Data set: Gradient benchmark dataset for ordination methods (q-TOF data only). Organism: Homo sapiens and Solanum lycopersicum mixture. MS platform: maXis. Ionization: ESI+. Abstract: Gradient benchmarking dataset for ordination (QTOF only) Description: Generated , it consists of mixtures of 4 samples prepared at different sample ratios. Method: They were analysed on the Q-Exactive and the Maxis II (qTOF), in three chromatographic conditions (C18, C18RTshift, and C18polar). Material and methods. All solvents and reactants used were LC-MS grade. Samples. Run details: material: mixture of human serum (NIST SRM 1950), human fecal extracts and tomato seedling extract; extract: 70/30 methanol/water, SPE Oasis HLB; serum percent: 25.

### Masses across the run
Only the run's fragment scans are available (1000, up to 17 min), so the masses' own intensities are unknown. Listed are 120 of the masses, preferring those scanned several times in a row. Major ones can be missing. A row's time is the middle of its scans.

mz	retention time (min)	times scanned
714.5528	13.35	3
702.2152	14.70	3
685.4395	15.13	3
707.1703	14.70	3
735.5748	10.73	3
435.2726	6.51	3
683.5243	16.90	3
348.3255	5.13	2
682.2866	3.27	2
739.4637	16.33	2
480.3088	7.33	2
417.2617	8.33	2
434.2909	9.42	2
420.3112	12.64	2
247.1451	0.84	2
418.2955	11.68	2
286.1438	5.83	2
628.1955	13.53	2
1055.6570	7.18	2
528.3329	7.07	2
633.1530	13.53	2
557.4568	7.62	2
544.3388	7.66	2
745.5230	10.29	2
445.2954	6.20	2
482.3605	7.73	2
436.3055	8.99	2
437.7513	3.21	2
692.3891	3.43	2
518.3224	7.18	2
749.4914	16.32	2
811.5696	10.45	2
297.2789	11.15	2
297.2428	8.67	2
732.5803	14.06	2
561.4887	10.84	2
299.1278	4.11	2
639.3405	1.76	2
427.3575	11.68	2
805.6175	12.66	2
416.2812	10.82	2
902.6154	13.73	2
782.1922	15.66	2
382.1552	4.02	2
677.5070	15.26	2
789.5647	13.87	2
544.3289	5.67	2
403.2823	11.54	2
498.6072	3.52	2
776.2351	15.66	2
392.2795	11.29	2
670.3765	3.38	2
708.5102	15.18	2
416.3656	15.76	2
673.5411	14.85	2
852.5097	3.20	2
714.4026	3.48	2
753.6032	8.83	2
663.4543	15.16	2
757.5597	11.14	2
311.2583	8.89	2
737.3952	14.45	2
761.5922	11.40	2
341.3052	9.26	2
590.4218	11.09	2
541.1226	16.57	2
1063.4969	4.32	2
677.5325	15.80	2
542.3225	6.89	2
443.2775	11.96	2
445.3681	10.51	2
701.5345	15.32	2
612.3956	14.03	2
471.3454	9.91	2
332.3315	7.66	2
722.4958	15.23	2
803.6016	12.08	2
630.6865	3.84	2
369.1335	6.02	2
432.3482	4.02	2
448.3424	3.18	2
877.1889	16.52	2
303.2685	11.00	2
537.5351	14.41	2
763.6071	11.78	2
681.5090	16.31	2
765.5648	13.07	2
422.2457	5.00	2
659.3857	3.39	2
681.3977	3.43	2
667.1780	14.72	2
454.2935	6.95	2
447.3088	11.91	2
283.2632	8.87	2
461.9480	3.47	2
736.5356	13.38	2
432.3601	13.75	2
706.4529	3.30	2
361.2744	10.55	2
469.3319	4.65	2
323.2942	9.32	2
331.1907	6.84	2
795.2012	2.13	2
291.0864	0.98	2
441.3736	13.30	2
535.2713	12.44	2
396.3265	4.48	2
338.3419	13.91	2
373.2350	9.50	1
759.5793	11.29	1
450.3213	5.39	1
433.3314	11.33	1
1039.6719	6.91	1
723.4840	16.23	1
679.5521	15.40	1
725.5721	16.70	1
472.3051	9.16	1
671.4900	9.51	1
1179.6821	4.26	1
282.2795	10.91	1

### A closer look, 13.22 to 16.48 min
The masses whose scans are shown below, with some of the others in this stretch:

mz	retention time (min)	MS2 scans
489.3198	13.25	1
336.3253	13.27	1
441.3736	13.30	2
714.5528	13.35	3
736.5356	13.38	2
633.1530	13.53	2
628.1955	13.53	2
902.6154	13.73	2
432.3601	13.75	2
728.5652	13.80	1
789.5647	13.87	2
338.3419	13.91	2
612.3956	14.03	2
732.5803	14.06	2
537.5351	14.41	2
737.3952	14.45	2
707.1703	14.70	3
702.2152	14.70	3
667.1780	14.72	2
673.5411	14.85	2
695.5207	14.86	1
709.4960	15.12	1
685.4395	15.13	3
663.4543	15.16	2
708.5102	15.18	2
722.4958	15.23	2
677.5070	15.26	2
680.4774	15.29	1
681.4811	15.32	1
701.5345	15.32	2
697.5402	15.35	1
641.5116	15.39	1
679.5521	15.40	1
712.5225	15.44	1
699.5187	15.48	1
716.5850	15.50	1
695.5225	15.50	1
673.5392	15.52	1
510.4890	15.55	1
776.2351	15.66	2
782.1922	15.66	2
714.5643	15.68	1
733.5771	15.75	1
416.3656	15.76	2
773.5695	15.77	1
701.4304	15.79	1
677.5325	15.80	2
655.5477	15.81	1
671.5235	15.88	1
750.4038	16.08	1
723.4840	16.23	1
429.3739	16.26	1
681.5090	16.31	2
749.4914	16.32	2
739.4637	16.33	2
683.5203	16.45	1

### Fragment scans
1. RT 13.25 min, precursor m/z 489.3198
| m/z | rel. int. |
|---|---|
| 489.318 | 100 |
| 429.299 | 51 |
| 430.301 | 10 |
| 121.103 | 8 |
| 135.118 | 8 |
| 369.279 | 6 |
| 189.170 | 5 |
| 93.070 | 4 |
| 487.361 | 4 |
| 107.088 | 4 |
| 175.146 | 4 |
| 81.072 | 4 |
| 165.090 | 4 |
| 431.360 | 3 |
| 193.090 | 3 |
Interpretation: Likely formula C27H46O6 ([M+Na]+, ion C27H46NaO6+). Estimated probability 0.93.
Peak assignments:
- 93.070 = C7H9+
- 135.118 = C10H15+
- 165.090 = C8H14NaO2+
- 369.279 = C25H37O2+
- 429.299 = C25H42NaO4+ (loss of C2H4O2)
- 489.318 = precursor

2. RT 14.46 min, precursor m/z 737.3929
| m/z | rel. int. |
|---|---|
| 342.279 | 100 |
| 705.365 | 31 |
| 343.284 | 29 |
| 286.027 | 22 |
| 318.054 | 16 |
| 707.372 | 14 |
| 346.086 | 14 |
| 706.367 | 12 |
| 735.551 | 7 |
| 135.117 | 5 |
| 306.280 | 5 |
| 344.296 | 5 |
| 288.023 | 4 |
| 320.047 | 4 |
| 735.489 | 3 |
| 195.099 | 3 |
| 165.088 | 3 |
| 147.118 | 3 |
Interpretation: Formula only (level 4): C41H49FN8O4, [M+H]+.
Peak assignments:
- 135.117 = C10H15+
- 705.365 = C40H46FN8O3+ (loss of CH4O)

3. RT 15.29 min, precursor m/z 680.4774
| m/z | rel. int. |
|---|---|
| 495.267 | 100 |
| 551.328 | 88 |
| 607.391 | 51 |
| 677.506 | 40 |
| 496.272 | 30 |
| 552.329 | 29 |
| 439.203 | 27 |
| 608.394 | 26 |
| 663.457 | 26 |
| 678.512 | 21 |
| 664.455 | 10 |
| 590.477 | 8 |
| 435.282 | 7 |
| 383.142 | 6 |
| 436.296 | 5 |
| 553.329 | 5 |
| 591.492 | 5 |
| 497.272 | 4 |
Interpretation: Likely Tris(2,4-di-tert-butylphenyl)phosphate, CC(C)(C)c1ccc(OP(=O)(Oc2ccc(C(C)(C)C)cc2C(C)(C)C)Oc2ccc(C(C)(C)C)cc2C(C)(C)C)c(C(C)(C)C)c1 (C42H63O4P, [M+NH4]+). Estimated probability 0.78.
Peak assignments:
- 383.142 = C22H24O4P+
- 436.296 = C25H43NO3P+
- 439.203 = C26H32O4P+
- 495.267 = C30H40O4P+
- 551.328 = C34H48O4P+
- 607.391 = C38H56O4P+ (loss of C4H11N)
- 663.457 = C42H64O4P+ (loss of NH3)
Candidates for C42H63O4P [M+NH4]+, with the chance of each:
- Tris(2,4-di-tert-butylphenyl)phosphate, CC(C)(C)c1ccc(OP(=O)(Oc2ccc(C(C)(C)C)cc2C(C)(C)C)Oc2ccc(C(C)(C)C)cc2C(C)(C)C)c(C(C)(C)C)c1 (0.78)
- other (0.22)

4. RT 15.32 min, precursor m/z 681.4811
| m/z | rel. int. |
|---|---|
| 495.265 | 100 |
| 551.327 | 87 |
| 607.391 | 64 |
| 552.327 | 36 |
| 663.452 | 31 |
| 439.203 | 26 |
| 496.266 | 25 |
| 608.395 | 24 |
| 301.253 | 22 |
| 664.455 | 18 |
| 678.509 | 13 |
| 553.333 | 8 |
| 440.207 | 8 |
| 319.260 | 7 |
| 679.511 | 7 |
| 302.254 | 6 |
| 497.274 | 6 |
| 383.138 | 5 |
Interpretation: Likely Tris(2,4-di-tert-butylphenyl)phosphate, CC(C)(C)c1ccc(OP(=O)(Oc2ccc(C(C)(C)C)cc2C(C)(C)C)Oc2ccc(C(C)(C)C)cc2C(C)(C)C)c(C(C)(C)C)c1 (C42H63O4P, [M+NH4]+). Estimated probability 0.74. Class: Organic phosphoric acids and derivatives. The selected precursor is its M+1 isotope peak.

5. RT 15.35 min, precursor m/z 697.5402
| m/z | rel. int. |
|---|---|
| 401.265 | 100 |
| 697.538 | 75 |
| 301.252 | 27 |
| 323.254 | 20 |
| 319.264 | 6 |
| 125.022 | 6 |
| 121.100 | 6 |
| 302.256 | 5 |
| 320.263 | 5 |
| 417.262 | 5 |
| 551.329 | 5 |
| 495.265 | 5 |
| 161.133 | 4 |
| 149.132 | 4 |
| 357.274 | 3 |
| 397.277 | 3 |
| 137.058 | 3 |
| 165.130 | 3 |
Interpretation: Best ion formula, uncertain: C42H74NaO6+. Another ion of the same compound would help confirm this.

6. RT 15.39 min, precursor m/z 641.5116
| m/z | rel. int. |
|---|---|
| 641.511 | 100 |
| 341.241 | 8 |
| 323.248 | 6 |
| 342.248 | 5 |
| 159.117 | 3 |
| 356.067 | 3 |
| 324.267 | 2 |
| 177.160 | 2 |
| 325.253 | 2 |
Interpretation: Best ion formula, uncertain: C36H69N2O7+. Another ion of the same compound would help confirm this.

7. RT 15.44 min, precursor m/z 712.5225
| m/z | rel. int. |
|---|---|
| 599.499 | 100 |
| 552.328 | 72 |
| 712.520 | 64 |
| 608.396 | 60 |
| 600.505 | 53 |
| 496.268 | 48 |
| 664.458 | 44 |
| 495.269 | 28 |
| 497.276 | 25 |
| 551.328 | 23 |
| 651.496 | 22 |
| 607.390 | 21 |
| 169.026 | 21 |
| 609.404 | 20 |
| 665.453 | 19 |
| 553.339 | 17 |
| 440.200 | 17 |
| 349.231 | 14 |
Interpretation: Unassigned.

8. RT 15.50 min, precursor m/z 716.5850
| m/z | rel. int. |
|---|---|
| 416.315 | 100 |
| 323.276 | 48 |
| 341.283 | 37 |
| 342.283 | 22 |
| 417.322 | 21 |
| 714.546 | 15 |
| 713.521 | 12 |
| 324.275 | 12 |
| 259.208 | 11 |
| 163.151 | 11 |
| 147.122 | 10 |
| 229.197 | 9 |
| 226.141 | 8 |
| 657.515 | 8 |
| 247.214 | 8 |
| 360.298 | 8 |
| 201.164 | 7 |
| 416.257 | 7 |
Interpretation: Likely formula C44H77NO6 ([M+H]+, ion C44H78NO6+). This scan alone may not settle the call. Estimated probability 0.81.
Peak assignments:
- 201.164 = C15H21+
- 341.283 = C24H37O+
- 416.315 = C26H42NO3+
- 417.322 = C23H45O6+
Candidates for C44H77NO6 [M+H]+, with the chance of each:
- CCCCCCC(O)CCCCCCCCCCC(=O)OC1CCC2(C)C(CCC3C2CCC2(C)C(C(C)CCC(=O)NCC(=O)O)CCC32)C1 (in silico) (0.14)
- other (0.86)

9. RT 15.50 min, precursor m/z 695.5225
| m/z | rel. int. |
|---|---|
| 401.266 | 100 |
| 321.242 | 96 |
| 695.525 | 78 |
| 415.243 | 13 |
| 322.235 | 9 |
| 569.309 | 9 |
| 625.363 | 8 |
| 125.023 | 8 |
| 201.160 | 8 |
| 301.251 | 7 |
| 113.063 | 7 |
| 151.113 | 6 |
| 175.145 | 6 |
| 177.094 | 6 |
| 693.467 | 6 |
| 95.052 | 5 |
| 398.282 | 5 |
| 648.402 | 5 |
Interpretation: Likely formula C42H72O6 ([M+Na]+, ion C42H72NaO6+). Another ion of the same compound would help confirm this. Estimated probability 0.71.
Peak assignments:
- 125.023 = C6H5O3+
- 151.113 = C10H15O+
- 301.251 = C19H34NaO+
- 321.242 = C20H33O3+
- 401.266 = C23H38NaO4+
- 695.525 = precursor

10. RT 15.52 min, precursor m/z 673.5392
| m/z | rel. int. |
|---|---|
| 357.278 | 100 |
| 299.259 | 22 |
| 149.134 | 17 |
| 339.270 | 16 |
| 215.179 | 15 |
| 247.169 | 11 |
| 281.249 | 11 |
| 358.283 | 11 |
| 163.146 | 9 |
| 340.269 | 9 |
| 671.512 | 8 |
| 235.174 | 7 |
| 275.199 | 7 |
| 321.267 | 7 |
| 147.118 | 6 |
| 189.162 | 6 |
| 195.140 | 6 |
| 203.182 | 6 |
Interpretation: Comes out with scan 9, and together they fit one molecule, C42H72O6, as [M+Na]+ there and [M+H]+ here. The ion is then C42H73O6+.
Peak assignments:
- 215.179 = C16H23+
- 247.169 = C16H23O2+
- 281.249 = C18H33O2+
- 299.259 = C18H35O3+
- 339.270 = C24H35O+
- 357.278 = C24H37O2+

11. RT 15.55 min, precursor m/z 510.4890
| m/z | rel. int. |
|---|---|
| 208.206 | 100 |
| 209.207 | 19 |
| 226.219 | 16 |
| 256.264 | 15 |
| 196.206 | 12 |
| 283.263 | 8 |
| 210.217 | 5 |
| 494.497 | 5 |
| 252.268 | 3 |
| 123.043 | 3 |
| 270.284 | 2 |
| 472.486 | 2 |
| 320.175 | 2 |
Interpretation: Likely the lipid Cer 32:1;O2 (C32H63NO3, [M+H]+). Estimated probability 0.73.
Peak assignments:
- 196.206 = C13H26N+
- 208.206 = C14H26N+
- 256.264 = C16H34NO+
- 283.263 = C18H35O2+

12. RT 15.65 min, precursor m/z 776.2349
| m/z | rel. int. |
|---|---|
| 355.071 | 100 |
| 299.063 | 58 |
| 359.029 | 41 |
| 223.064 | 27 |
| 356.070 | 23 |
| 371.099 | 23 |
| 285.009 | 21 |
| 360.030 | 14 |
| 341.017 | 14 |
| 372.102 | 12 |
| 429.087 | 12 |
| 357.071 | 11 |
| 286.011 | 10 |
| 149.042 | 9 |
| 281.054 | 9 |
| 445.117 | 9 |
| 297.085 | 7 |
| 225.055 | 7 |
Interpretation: Likely siloxane background ion. Estimated probability 0.95.

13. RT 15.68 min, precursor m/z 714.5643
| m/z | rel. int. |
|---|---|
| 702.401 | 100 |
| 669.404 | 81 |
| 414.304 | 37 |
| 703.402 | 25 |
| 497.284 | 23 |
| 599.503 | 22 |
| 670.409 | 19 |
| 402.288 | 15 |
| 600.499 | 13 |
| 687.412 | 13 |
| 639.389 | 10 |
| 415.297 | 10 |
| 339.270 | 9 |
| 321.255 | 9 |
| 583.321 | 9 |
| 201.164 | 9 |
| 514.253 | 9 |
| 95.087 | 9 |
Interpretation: Best ion formula, uncertain: C44H76NO6+. Some main peaks are unassigned, so the spectrum may be mixed.

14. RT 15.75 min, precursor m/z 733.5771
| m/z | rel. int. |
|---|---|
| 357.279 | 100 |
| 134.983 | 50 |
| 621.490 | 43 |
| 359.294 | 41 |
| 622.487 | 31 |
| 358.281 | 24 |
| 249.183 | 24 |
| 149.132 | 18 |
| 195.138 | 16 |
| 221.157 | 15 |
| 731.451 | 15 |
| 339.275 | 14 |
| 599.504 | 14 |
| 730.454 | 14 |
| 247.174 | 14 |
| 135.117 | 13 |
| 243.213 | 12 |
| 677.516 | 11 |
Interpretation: [M+H]+ of C48H76O5; a weak lead is CCC=CCC=CCC=CCC=CCC=CCCCCCCCC(=O)OC1CCC2(C)C(CCC3C2CC(O)C2(C)C(C(C)CCC(=O)O)CCC32)C1 or something close to it. Estimated probability 0.50.
Peak assignments:
- 135.117 = C10H15+
- 149.132 = C11H17+
- 195.138 = C12H19O2+
- 357.279 = C24H37O2+
- 359.294 = C24H39O2+
- 599.504 = C39H67O4+
- 621.490 = C41H65O4+
- 677.516 = C44H69O5+ (loss of C4H8)
Candidates for C48H76O5 [M+H]+, with the chance of each:
- CCC=CCC=CCC=CCC=CCC=CCCCCCCCC(=O)OC1CCC2(C)C(CCC3C2CC(O)C2(C)C(C(C)CCC(=O)O)CCC32)C1 (0.40)
- CCCCCCCCC=CCCCCCCCC1=C(c2c(O)cc(O)cc2CCCCCCCC=CCCCCCCCC)C(=O)C(C)=C(OC)C1=O (0.08)
- CCCCCCCCC=CCCCCCCCC1=C(c2c(CCCCCCCC=CCCCCCCCC)cc(O)c(C)c2O)C(O)=C(C)C(=O)C1=O (0.06)
- other (0.46)

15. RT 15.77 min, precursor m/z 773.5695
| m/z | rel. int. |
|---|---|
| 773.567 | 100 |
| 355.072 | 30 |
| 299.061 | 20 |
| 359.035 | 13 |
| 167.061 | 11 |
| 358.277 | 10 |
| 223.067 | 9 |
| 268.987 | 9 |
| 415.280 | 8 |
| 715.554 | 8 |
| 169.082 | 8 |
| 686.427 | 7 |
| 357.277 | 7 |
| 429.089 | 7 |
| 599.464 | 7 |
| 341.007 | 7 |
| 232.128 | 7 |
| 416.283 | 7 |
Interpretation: Best ion formula, uncertain: C48H78NaO6+. Another ion of the same compound would help confirm this.

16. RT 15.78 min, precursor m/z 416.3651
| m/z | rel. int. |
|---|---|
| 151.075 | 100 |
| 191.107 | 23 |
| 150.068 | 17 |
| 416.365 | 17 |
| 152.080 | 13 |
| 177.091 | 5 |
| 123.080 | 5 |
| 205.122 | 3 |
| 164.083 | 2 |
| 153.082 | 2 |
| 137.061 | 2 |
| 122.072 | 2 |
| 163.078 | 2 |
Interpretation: Candidate ion formulas, none certain: C24H51NO2P+ 0.16.

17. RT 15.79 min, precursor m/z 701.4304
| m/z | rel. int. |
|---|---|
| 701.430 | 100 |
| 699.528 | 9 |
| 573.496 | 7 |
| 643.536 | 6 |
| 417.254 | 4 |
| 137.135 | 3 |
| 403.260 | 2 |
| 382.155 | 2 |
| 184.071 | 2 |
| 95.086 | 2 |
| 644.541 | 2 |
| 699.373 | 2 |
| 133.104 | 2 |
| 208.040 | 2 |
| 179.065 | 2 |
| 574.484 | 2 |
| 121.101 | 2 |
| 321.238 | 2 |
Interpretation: By mass alone: 121.101 C9H13+, 95.086 C7H11+.

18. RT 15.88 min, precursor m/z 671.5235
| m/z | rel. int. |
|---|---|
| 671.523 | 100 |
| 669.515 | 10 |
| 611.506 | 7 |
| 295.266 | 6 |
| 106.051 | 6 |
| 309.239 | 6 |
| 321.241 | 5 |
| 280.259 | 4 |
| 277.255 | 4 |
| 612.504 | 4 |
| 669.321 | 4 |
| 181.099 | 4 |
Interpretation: Best ion formula, uncertain: C40H72NaO6+.

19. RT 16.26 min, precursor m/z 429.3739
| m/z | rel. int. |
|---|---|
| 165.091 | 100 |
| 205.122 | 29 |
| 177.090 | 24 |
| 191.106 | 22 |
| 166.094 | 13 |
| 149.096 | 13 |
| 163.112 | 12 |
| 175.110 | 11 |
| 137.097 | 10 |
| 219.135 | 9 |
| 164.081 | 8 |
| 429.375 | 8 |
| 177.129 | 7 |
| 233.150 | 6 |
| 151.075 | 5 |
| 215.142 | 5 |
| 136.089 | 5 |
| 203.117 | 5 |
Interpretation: Composition C29H49O2+; not identified further. This scan alone may not settle the call. Estimated probability 0.94.
Peak assignments:
- 149.096 = C10H13O+
- 151.075 = C9H11O2+
- 163.112 = C11H15O+
- 165.091 = C10H13O2+
- 205.122 = C13H17O2+
- 429.375 = precursor

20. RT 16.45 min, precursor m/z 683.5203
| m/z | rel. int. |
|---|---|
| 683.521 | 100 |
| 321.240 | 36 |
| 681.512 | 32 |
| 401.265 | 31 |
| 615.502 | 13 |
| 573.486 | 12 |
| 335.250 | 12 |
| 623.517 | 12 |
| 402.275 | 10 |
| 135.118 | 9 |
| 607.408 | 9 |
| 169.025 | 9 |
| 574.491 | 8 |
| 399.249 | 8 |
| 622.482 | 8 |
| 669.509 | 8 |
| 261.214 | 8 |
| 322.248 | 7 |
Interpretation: By mass alone: 169.025 C6H5N2O4+.

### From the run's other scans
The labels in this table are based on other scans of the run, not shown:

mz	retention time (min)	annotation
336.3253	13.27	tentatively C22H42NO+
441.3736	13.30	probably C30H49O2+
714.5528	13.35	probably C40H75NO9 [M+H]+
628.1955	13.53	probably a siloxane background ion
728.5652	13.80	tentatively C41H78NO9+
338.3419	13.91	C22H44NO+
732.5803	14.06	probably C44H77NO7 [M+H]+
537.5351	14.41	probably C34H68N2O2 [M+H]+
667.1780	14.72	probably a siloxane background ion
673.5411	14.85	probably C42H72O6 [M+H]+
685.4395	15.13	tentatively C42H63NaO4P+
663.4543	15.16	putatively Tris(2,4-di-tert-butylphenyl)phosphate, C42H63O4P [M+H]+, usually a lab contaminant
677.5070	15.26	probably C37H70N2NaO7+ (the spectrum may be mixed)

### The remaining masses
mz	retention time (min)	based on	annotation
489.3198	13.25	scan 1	probably C27H46O6 [M+Na]+
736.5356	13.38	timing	probably [M+Na]+ of the molecule that gives 714.5528 (C40H75NO9)
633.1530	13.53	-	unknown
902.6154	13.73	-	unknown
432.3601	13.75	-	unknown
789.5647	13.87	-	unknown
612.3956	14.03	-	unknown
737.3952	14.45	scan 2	probably C41H49FN8O4 [M+H]+
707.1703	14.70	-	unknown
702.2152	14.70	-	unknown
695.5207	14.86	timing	probably [M+Na]+ of the molecule that gives 673.5411 (C42H72O6)
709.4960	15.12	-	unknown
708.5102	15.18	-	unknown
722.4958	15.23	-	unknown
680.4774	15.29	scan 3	likely Tris(2,4-di-tert-butylphenyl)phosphate, C42H63O4P [M+NH4]+, usually a lab contaminant
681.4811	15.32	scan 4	perhaps an isotope peak of C42H67NO4P+
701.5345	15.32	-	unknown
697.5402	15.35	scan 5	tentatively C42H74NaO6+
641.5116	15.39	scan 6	tentatively C36H69N2O7+
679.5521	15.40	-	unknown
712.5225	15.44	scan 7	unknown
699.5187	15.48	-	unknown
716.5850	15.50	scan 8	probably C44H77NO6 [M+H]+
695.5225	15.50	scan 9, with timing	probably [M+Na]+ of the molecule that gives 673.5392 (C42H72O6)
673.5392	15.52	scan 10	probably C42H72O6 [M+H]+
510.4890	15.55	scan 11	likely Cer 32:1;O2, C32H63NO3 [M+H]+
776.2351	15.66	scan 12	probably a siloxane background ion
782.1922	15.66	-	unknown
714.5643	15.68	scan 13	tentatively C44H76NO6+ (the spectrum may be mixed)
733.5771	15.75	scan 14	tentatively CCC=CCC=CCC=CCC=CCC=CCCCCCCCC(=O)OC1CCC2(C)C(CCC3C2CC(O)C2(C)C(C(C)CCC(=O)O)CCC32)C1 or an isomer, C48H76O5 [M+H]+
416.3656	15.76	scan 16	unknown
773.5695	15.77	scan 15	tentatively C48H78NaO6+
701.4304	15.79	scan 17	unknown
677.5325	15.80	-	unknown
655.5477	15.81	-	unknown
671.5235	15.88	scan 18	tentatively C40H72NaO6+
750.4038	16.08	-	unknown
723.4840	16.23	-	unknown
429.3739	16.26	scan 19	probably C29H49O2+
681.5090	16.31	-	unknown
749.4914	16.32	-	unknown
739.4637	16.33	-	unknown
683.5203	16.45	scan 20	unknown

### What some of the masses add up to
- At 13.35 min, 2 masses probably come from one molecule, C40H75NO9: 714.5528 [M+H]+ and 736.5356 [M+Na]+.
- At 14.85 min, 2 masses probably come from one molecule, C42H72O6: 673.5411 [M+H]+ and 695.5207 [M+Na]+.
- At 15.52 min, 2 masses probably come from one molecule, C42H72O6: 673.5392 [M+H]+ and 695.5225 [M+Na]+.